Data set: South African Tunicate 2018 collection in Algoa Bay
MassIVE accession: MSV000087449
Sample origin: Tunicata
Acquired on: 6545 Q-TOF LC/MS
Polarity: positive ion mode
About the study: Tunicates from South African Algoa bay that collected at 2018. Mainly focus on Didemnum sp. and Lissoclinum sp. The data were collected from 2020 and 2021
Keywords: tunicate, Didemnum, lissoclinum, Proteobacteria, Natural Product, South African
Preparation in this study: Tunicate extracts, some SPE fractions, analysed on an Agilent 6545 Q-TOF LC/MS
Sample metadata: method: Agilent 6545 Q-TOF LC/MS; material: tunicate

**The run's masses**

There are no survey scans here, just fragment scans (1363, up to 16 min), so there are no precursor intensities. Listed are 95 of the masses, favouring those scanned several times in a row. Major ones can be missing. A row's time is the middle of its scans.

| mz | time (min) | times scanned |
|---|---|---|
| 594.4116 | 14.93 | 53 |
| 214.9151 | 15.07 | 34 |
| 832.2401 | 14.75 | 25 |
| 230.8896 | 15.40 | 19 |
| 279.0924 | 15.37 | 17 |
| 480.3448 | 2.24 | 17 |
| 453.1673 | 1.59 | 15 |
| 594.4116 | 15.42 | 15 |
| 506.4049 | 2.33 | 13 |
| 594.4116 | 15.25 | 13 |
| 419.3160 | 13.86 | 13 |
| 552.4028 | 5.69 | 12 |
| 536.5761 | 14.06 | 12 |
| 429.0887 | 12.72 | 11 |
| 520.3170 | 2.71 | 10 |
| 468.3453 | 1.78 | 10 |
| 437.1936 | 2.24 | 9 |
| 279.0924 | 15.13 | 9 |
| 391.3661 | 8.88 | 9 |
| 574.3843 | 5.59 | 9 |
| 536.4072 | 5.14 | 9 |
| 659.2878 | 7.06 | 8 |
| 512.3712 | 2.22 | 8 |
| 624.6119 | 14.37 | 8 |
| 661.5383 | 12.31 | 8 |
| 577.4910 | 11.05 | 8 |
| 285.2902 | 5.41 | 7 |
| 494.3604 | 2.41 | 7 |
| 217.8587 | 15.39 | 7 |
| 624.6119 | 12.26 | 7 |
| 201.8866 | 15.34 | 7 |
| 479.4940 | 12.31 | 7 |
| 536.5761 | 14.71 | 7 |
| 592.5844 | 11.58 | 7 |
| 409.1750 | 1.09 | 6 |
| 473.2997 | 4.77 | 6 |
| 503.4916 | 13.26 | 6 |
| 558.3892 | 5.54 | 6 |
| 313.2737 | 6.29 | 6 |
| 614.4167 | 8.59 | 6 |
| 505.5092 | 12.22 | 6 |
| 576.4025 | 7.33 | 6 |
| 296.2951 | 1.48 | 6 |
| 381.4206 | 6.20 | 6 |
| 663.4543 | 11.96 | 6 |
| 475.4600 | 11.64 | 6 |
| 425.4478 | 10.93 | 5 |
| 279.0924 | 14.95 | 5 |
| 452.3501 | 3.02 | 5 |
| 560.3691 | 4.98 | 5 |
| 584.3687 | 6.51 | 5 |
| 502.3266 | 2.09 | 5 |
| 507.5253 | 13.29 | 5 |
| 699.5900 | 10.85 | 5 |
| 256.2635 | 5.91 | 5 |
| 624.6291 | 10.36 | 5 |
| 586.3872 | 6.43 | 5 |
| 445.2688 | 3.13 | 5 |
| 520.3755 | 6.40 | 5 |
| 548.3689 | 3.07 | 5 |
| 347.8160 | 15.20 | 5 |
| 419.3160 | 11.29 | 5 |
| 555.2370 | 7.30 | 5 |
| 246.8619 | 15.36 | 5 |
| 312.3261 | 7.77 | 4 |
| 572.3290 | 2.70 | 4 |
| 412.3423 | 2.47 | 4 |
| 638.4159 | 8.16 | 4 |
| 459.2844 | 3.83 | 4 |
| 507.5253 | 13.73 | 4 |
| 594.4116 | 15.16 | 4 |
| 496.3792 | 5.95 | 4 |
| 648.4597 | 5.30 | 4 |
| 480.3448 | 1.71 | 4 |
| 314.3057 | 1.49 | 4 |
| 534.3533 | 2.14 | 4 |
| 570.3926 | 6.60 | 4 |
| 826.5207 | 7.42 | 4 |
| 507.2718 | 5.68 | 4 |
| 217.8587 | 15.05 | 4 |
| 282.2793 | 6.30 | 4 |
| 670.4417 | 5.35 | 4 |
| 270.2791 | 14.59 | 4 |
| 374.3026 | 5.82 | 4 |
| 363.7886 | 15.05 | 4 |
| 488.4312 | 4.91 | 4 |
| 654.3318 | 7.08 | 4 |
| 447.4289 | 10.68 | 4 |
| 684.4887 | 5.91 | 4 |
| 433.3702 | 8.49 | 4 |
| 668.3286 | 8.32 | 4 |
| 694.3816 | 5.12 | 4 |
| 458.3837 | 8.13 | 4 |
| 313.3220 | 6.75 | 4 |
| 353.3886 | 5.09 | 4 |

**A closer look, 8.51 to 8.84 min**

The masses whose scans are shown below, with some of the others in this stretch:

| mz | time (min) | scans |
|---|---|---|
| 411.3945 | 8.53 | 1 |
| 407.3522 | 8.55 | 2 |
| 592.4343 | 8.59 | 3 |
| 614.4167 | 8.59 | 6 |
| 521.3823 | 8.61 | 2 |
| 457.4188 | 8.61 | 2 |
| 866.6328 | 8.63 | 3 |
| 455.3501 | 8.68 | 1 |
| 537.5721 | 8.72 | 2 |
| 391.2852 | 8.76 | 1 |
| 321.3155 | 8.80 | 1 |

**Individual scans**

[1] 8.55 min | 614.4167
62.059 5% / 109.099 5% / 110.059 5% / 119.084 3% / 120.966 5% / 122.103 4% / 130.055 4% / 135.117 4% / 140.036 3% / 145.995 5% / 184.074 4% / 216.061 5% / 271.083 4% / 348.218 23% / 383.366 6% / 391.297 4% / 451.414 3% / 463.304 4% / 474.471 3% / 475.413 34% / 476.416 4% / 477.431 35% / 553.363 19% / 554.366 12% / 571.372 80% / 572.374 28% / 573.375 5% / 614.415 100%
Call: Likely the lipid LPE 26:1 (C31H62NO7P, [M+Na]+).
Peak formulas, by exact mass: 62.059 C2H8NO+; 110.059 C6H8NO+; 135.117 C10H15+; 184.074 C5H15NO4P+; 383.366 C28H47+; 391.297 C21H44O4P+; 553.363 C29H55NaO6P+ (loss of C2H7NO); 571.372 C29H57NaO7P+ (loss of C2H5N); 614.415 precursor

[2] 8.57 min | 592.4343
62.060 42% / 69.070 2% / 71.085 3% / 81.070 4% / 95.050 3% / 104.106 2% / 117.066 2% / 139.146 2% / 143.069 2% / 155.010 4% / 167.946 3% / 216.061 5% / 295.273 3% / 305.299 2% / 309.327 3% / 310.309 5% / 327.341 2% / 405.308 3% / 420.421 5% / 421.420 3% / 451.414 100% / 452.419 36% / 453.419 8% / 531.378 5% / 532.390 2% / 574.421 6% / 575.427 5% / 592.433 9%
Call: Appears at about the same time as scan 1, and the two masses fit one molecule, C31H62NO7P, as [M+Na]+ there and [M+H]+ here. So this ion is probably C31H63NO7P+.
Peak formulas, by exact mass: 62.060 C2H8NO+; 310.309 C20H40NO+; 420.421 C28H54NO+ (loss of C3H9O6P); 451.414 C29H55O3+ (loss of C2H8NO4P); 531.378 C29H56O6P+ (loss of C2H7NO); 574.421 C31H61NO6P+ (loss of H2O); 592.433 precursor

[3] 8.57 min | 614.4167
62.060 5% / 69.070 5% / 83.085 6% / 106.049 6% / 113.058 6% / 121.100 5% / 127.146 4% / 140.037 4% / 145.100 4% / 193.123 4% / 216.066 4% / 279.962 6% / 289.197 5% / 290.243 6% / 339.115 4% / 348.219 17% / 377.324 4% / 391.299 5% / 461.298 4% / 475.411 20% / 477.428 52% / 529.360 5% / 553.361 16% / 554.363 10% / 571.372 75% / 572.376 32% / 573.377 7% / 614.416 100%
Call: Likely the lipid LPE 26:1 (C31H62NO7P, [M+Na]+).
Peak formulas, by exact mass: 62.060 C2H8NO+; 69.070 C5H9+; 83.085 C6H11+; 106.049 C3H8NO3+; 121.100 C9H13+; 145.100 C11H13+; 193.123 C12H17O2+; 290.243 C17H33NNaO+; 461.298 C22H47NaO6P+ (loss of C9H15NO); 475.411 C29H56NaO3+ (loss of C2H6NO4P); 477.428 C29H58NaO3+ (loss of C2H4NO4P); 529.360 C27H55NaO6P+ (loss of C4H7NO); 553.361 C29H55NaO6P+ (loss of C2H7NO); 571.372 C29H57NaO7P+ (loss of C2H5N); 614.416 precursor

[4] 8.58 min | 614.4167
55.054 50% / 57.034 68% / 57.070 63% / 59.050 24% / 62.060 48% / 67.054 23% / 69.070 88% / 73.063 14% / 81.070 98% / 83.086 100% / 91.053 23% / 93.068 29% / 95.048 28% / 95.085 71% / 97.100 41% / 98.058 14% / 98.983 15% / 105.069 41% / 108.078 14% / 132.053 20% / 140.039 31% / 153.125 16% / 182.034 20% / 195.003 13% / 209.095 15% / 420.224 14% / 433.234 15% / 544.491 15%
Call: A weak lead: LPE 26:1, C31H62NO7P, [M+Na]+. This scan alone may not settle the call.
Peak formulas, by exact mass: 55.054 C4H7+; 57.034 C3H5O+; 57.070 C4H9+; 59.050 C3H7O+; 62.060 C2H8NO+; 67.054 C5H7+; 69.070 C5H9+; 81.070 C6H9+; 83.086 C6H11+; 95.048 C6H7O+; 95.085 C7H11+; 97.100 C7H13+; 98.058 C3H9NNaO+; 108.078 C5H11NNa+; 153.125 C8H18NaO+; 195.003 C3H9NaO6P+; 209.095 C15H13O+

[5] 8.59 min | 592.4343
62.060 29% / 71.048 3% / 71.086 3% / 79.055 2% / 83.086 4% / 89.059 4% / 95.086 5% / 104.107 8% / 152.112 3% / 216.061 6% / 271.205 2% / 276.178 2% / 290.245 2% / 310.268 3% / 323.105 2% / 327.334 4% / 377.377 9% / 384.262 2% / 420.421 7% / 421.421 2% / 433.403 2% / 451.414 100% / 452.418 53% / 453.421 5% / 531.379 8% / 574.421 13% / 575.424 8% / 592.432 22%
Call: Comes out with scan 1, and together they fit one molecule, C31H62NO7P, as [M+Na]+ there and [M+H]+ here. So this ion is probably C31H63NO7P+.
Peak formulas, by exact mass: 62.060 C2H8NO+; 83.086 C6H11+; 95.086 C7H11+; 104.107 C5H14NO+; 377.377 C26H49O+; 420.421 C28H54NO+ (loss of C3H9O6P); 451.414 C29H55O3+ (loss of C2H8NO4P); 531.379 C29H56O6P+ (loss of C2H7NO); 574.421 C31H61NO6P+ (loss of H2O); 592.432 precursor

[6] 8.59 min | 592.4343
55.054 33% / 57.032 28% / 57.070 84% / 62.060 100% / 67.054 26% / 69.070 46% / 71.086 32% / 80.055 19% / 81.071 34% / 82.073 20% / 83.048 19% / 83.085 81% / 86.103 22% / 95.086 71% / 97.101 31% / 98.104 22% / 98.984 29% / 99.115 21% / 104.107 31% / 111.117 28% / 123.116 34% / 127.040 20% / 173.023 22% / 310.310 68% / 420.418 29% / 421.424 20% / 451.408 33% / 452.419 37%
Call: Elutes with scan 1, and the two masses fit one molecule, C31H62NO7P, as [M+Na]+ there and [M+H]+ here. So this ion is probably C31H63NO7P+.
Peak formulas, by exact mass: 55.054 C4H7+; 57.070 C4H9+; 62.060 C2H8NO+; 67.054 C5H7+; 69.070 C5H9+; 71.086 C5H11+; 81.071 C6H9+; 83.048 C5H7O+; 83.085 C6H11+; 95.086 C7H11+; 97.101 C7H13+; 98.984 H4O4P+; 104.107 C5H14NO+; 111.117 C8H15+; 123.116 C9H15+; 127.040 C9H5N+•; 310.310 C20H40NO+; 420.418 C28H54NO+ (loss of C3H9O6P)

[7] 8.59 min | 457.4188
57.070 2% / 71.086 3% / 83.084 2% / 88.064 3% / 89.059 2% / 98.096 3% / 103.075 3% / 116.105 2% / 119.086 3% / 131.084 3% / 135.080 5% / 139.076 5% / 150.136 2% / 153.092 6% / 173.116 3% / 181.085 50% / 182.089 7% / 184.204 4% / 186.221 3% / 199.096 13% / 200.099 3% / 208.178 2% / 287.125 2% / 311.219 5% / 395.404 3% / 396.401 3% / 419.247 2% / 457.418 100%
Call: Low-mass fragments fit 135.080 C9H11O+, 98.096 C6H12N+. No formula scored well. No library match.

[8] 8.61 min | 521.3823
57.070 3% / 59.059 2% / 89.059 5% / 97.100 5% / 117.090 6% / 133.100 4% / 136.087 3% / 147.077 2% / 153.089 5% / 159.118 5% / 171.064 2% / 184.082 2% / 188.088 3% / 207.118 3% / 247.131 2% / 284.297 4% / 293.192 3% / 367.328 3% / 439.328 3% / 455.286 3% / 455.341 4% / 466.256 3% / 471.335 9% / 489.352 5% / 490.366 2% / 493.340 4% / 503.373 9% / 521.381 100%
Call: Precursor loses CH4O to 489.352. Low-mass fragments fit 97.100 C7H13+, 89.059 C4H9O2+, 57.070 C4H9+. No formula scored well. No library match.

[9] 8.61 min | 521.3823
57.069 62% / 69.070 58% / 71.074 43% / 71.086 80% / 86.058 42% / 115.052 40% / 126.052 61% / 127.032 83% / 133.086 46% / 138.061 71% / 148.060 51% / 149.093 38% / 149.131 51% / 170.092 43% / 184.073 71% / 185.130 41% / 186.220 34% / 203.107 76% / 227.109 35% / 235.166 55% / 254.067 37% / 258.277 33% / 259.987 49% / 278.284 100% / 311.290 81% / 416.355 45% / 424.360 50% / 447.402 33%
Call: Low-mass fragments fit 170.092 C7H12N3O2+, 133.086 C6H13O3+, 71.086 C5H11+, 69.070 C5H9+, 57.069 C4H9+. No formula scored well. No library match.

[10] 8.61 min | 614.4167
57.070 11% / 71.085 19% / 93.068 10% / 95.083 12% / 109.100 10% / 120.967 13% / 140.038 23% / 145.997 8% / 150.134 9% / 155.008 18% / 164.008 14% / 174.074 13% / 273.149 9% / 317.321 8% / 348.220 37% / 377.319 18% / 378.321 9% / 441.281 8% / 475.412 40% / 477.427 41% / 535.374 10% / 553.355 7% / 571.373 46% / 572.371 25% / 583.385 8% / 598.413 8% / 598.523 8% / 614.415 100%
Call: A weak lead: LPE 26:1, C31H62NO7P, [M+Na]+. This scan alone may not settle the call.
Peak formulas, by exact mass: 57.070 C4H9+; 71.085 C5H11+; 109.100 C8H13+; 145.997 C2H6NNaO3P+; 164.008 C2H8NNaO4P+; 273.149 C17H21O3+; 317.321 C23H41+; 475.412 C29H56NaO3+ (loss of C2H6NO4P); 477.427 C29H58NaO3+ (loss of C2H4NO4P); 571.373 C29H57NaO7P+ (loss of C2H5N); 614.415 precursor

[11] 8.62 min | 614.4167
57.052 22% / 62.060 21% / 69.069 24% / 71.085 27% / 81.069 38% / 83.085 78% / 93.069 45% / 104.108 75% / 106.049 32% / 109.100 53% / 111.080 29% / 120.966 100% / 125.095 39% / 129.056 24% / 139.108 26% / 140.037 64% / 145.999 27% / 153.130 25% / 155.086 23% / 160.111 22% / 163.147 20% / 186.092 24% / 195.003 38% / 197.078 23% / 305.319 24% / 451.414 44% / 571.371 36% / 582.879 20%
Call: Ion formula probably C31H62NNaO7P+. This scan alone may not settle the call.
Peak formulas, by exact mass: 62.060 C2H8NO+; 69.069 C5H9+; 71.085 C5H11+; 81.069 C6H9+; 83.085 C6H11+; 93.069 C7H9+; 106.049 C3H8NO3+; 111.080 C7H11O+; 125.095 C8H13O+; 129.056 C9H7N+•; 139.108 C7H16NaO+; 145.999 C4H5NO3P+; 160.111 C11H14N+; 163.147 C12H19+; 186.092 C12H12NO+; 195.003 C3H9NaO6P+; 197.078 C8H14NaO4+; 451.414 C29H55O3+ (loss of C2H7NNaO4P); 571.371 C29H57NaO7P+ (loss of C2H5N)

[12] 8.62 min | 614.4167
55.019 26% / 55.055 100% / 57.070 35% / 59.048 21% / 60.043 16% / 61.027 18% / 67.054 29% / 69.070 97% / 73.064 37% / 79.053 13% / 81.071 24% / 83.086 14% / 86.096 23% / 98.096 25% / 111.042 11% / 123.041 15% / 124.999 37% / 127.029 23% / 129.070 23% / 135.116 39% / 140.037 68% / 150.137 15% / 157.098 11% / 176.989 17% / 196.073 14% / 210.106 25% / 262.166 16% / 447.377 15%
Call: A weak lead: LPE 26:1, C31H62NO7P, [M+Na]+. This scan alone may not settle the call.
Peak formulas, by exact mass: 55.019 C3H3O+; 55.055 C4H7+; 57.070 C4H9+; 59.048 C3H7O+; 61.027 C2H5O2+; 67.054 C5H7+; 69.070 C5H9+; 86.096 C5H12N+; 98.096 C6H12N+; 111.042 C4H8NaO2+; 123.041 C5H8NaO2+; 129.070 C10H9+; 135.116 C10H15+; 447.377 C27H52NaO3+ (loss of C4H10NO4P)

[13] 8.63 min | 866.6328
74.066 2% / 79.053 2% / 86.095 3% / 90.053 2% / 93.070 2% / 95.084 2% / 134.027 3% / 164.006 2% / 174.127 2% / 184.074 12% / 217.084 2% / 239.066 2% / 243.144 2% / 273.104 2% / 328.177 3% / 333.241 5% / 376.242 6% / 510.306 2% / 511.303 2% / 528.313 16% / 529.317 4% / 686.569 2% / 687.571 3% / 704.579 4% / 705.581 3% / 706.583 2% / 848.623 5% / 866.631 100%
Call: Precursor loses H2O to 848.623, C6H10O5 to 704.579, C6H12O6 to 686.569. Low-mass fragments fit 174.127 C12H16N+, 93.070 C7H9+, 86.095 C5H12N+. No formula scored well. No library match.

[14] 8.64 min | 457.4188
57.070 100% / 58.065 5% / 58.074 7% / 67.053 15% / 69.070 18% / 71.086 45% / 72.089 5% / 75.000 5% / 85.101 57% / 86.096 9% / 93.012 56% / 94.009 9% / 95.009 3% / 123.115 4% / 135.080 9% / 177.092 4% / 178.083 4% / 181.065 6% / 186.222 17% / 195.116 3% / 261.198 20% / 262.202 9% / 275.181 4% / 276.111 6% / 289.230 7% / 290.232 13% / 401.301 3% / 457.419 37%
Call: Low-mass fragments fit 135.080 C9H11O+, 86.096 C5H12N+, 85.101 C6H13+, 71.086 C5H11+, 69.070 C5H9+, 67.053 C5H7+, 57.070 C4H9+. No formula scored well. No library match.

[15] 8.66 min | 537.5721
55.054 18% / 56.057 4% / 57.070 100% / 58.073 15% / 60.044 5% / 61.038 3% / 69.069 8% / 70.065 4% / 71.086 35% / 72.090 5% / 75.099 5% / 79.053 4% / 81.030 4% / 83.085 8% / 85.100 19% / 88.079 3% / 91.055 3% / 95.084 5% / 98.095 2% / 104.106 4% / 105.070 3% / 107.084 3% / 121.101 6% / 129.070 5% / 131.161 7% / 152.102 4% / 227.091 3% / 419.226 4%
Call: Ion formula probably C35H73N2O+.
Peak formulas, by exact mass: 55.054 C4H7+; 57.070 C4H9+; 60.044 C2H6NO+; 69.069 C5H9+; 71.086 C5H11+; 79.053 C6H7+; 83.085 C6H11+; 85.100 C6H13+; 95.084 C7H11+; 121.101 C9H13+

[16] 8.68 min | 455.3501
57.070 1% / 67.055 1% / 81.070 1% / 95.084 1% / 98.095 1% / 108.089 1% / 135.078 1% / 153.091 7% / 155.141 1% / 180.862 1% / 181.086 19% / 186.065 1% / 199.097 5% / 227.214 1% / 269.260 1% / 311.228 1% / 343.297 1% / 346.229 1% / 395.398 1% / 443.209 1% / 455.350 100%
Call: Low-mass fragments fit 67.055 C5H7+, 57.070 C4H9+. No formula scored well. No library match.

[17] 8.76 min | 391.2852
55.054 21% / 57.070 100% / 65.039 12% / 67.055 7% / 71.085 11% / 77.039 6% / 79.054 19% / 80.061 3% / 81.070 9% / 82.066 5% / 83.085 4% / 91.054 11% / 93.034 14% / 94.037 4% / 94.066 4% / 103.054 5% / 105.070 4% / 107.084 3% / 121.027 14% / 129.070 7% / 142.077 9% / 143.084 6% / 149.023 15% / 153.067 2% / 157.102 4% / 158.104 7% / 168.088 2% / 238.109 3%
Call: Likely Diisooctyl phthalate, CC(C)CCCCCOC(=O)c1ccccc1C(=O)OCCCCCC(C)C or a close isomer (C24H38O4, [M+H]+). Likely class: Benzene and substituted derivatives.
Peak formulas, by exact mass: 55.054 C4H7+; 57.070 C4H9+; 65.039 C5H5+; 67.055 C5H7+; 71.085 C5H11+; 77.039 C6H5+; 79.054 C6H7+; 81.070 C6H9+; 83.085 C6H11+; 91.054 C7H7+; 93.034 C6H5O+; 103.054 C8H7+; 105.070 C8H9+; 129.070 C10H9+; 149.023 C8H5O3+
Ranked candidates for C24H38O4 [M+H]+: Diisooctyl phthalate, CC(C)CCCCCOC(=O)c1ccccc1C(=O)OCCCCCC(C)C: 0.46; bis(2,5-dimethylhexyl) benzene-1,2-dicarboxylate, CC(C)CCC(C)COC(=O)c1ccccc1C(=O)OCC(C)CCC(C)C: 0.09; Dioctyl Phthalate, CCCCCCCCOC(=O)c1ccccc1C(=O)OCCCCCCCC: 0.09; other: 0.36

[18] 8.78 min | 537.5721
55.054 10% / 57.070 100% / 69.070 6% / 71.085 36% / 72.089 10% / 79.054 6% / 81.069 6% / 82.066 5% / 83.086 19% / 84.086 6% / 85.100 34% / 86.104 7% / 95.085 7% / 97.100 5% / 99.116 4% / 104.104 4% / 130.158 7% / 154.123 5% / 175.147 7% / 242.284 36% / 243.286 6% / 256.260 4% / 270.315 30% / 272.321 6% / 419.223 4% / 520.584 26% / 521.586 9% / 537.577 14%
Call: C35H73N2O+; most likely C35H72N2O as [M+H]+. No structure assigned.
Peak formulas, by exact mass: 55.054 C4H7+; 57.070 C4H9+; 69.070 C5H9+; 71.085 C5H11+; 79.054 C6H7+; 81.069 C6H9+; 83.086 C6H11+; 85.100 C6H13+; 95.085 C7H11+; 99.116 C7H15+; 130.158 C8H20N+; 154.123 C9H16NO+; 175.147 C13H19+; 242.284 C16H36N+; 270.315 C18H40N+
Ranked candidates for C35H72N2O [M+H]+: 1-hexadecyl-3-octadecylurea, CCCCCCCCCCCCCCCCCCNC(=O)NCCCCCCCCCCCCCCCC: 0.44; other: 0.56

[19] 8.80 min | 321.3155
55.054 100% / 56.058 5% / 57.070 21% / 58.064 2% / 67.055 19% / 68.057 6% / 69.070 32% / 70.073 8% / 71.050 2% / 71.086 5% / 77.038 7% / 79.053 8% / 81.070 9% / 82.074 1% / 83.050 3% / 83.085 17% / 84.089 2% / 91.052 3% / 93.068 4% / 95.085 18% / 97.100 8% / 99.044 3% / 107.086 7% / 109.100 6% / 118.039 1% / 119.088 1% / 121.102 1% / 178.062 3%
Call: The ion is C22H41O+.
Peak formulas, by exact mass: 55.054 C4H7+; 57.070 C4H9+; 67.055 C5H7+; 69.070 C5H9+; 71.086 C5H11+; 77.038 C6H5+; 79.053 C6H7+; 81.070 C6H9+; 83.085 C6H11+; 95.085 C7H11+; 97.100 C7H13+

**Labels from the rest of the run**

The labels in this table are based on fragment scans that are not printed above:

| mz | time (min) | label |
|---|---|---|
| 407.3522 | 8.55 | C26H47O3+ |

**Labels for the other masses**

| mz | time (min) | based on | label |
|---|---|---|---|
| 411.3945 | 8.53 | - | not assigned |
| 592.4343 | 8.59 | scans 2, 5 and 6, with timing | probably [M+H]+ of the molecule that gives 614.4167 (likely LPE 26:1) |
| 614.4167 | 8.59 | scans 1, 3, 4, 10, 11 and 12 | likely LPE 26:1, C31H62NO7P [M+Na]+ |
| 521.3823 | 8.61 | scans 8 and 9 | not assigned |
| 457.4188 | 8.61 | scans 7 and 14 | not assigned |
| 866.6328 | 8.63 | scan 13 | not assigned |
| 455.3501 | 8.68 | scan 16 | not assigned |
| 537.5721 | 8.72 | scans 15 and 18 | probably C35H72N2O [M+H]+ |
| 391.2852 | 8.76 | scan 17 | likely Diisooctyl phthalate or an isomer, C24H38O4 [M+H]+, usually a lab contaminant |
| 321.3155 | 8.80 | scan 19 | C22H41O+ |

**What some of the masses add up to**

- At 8.59 min, 2 masses probably come from one molecule, likely LPE 26:1 (C31H62NO7P): 614.4167 [M+Na]+ and 592.4343 [M+H]+.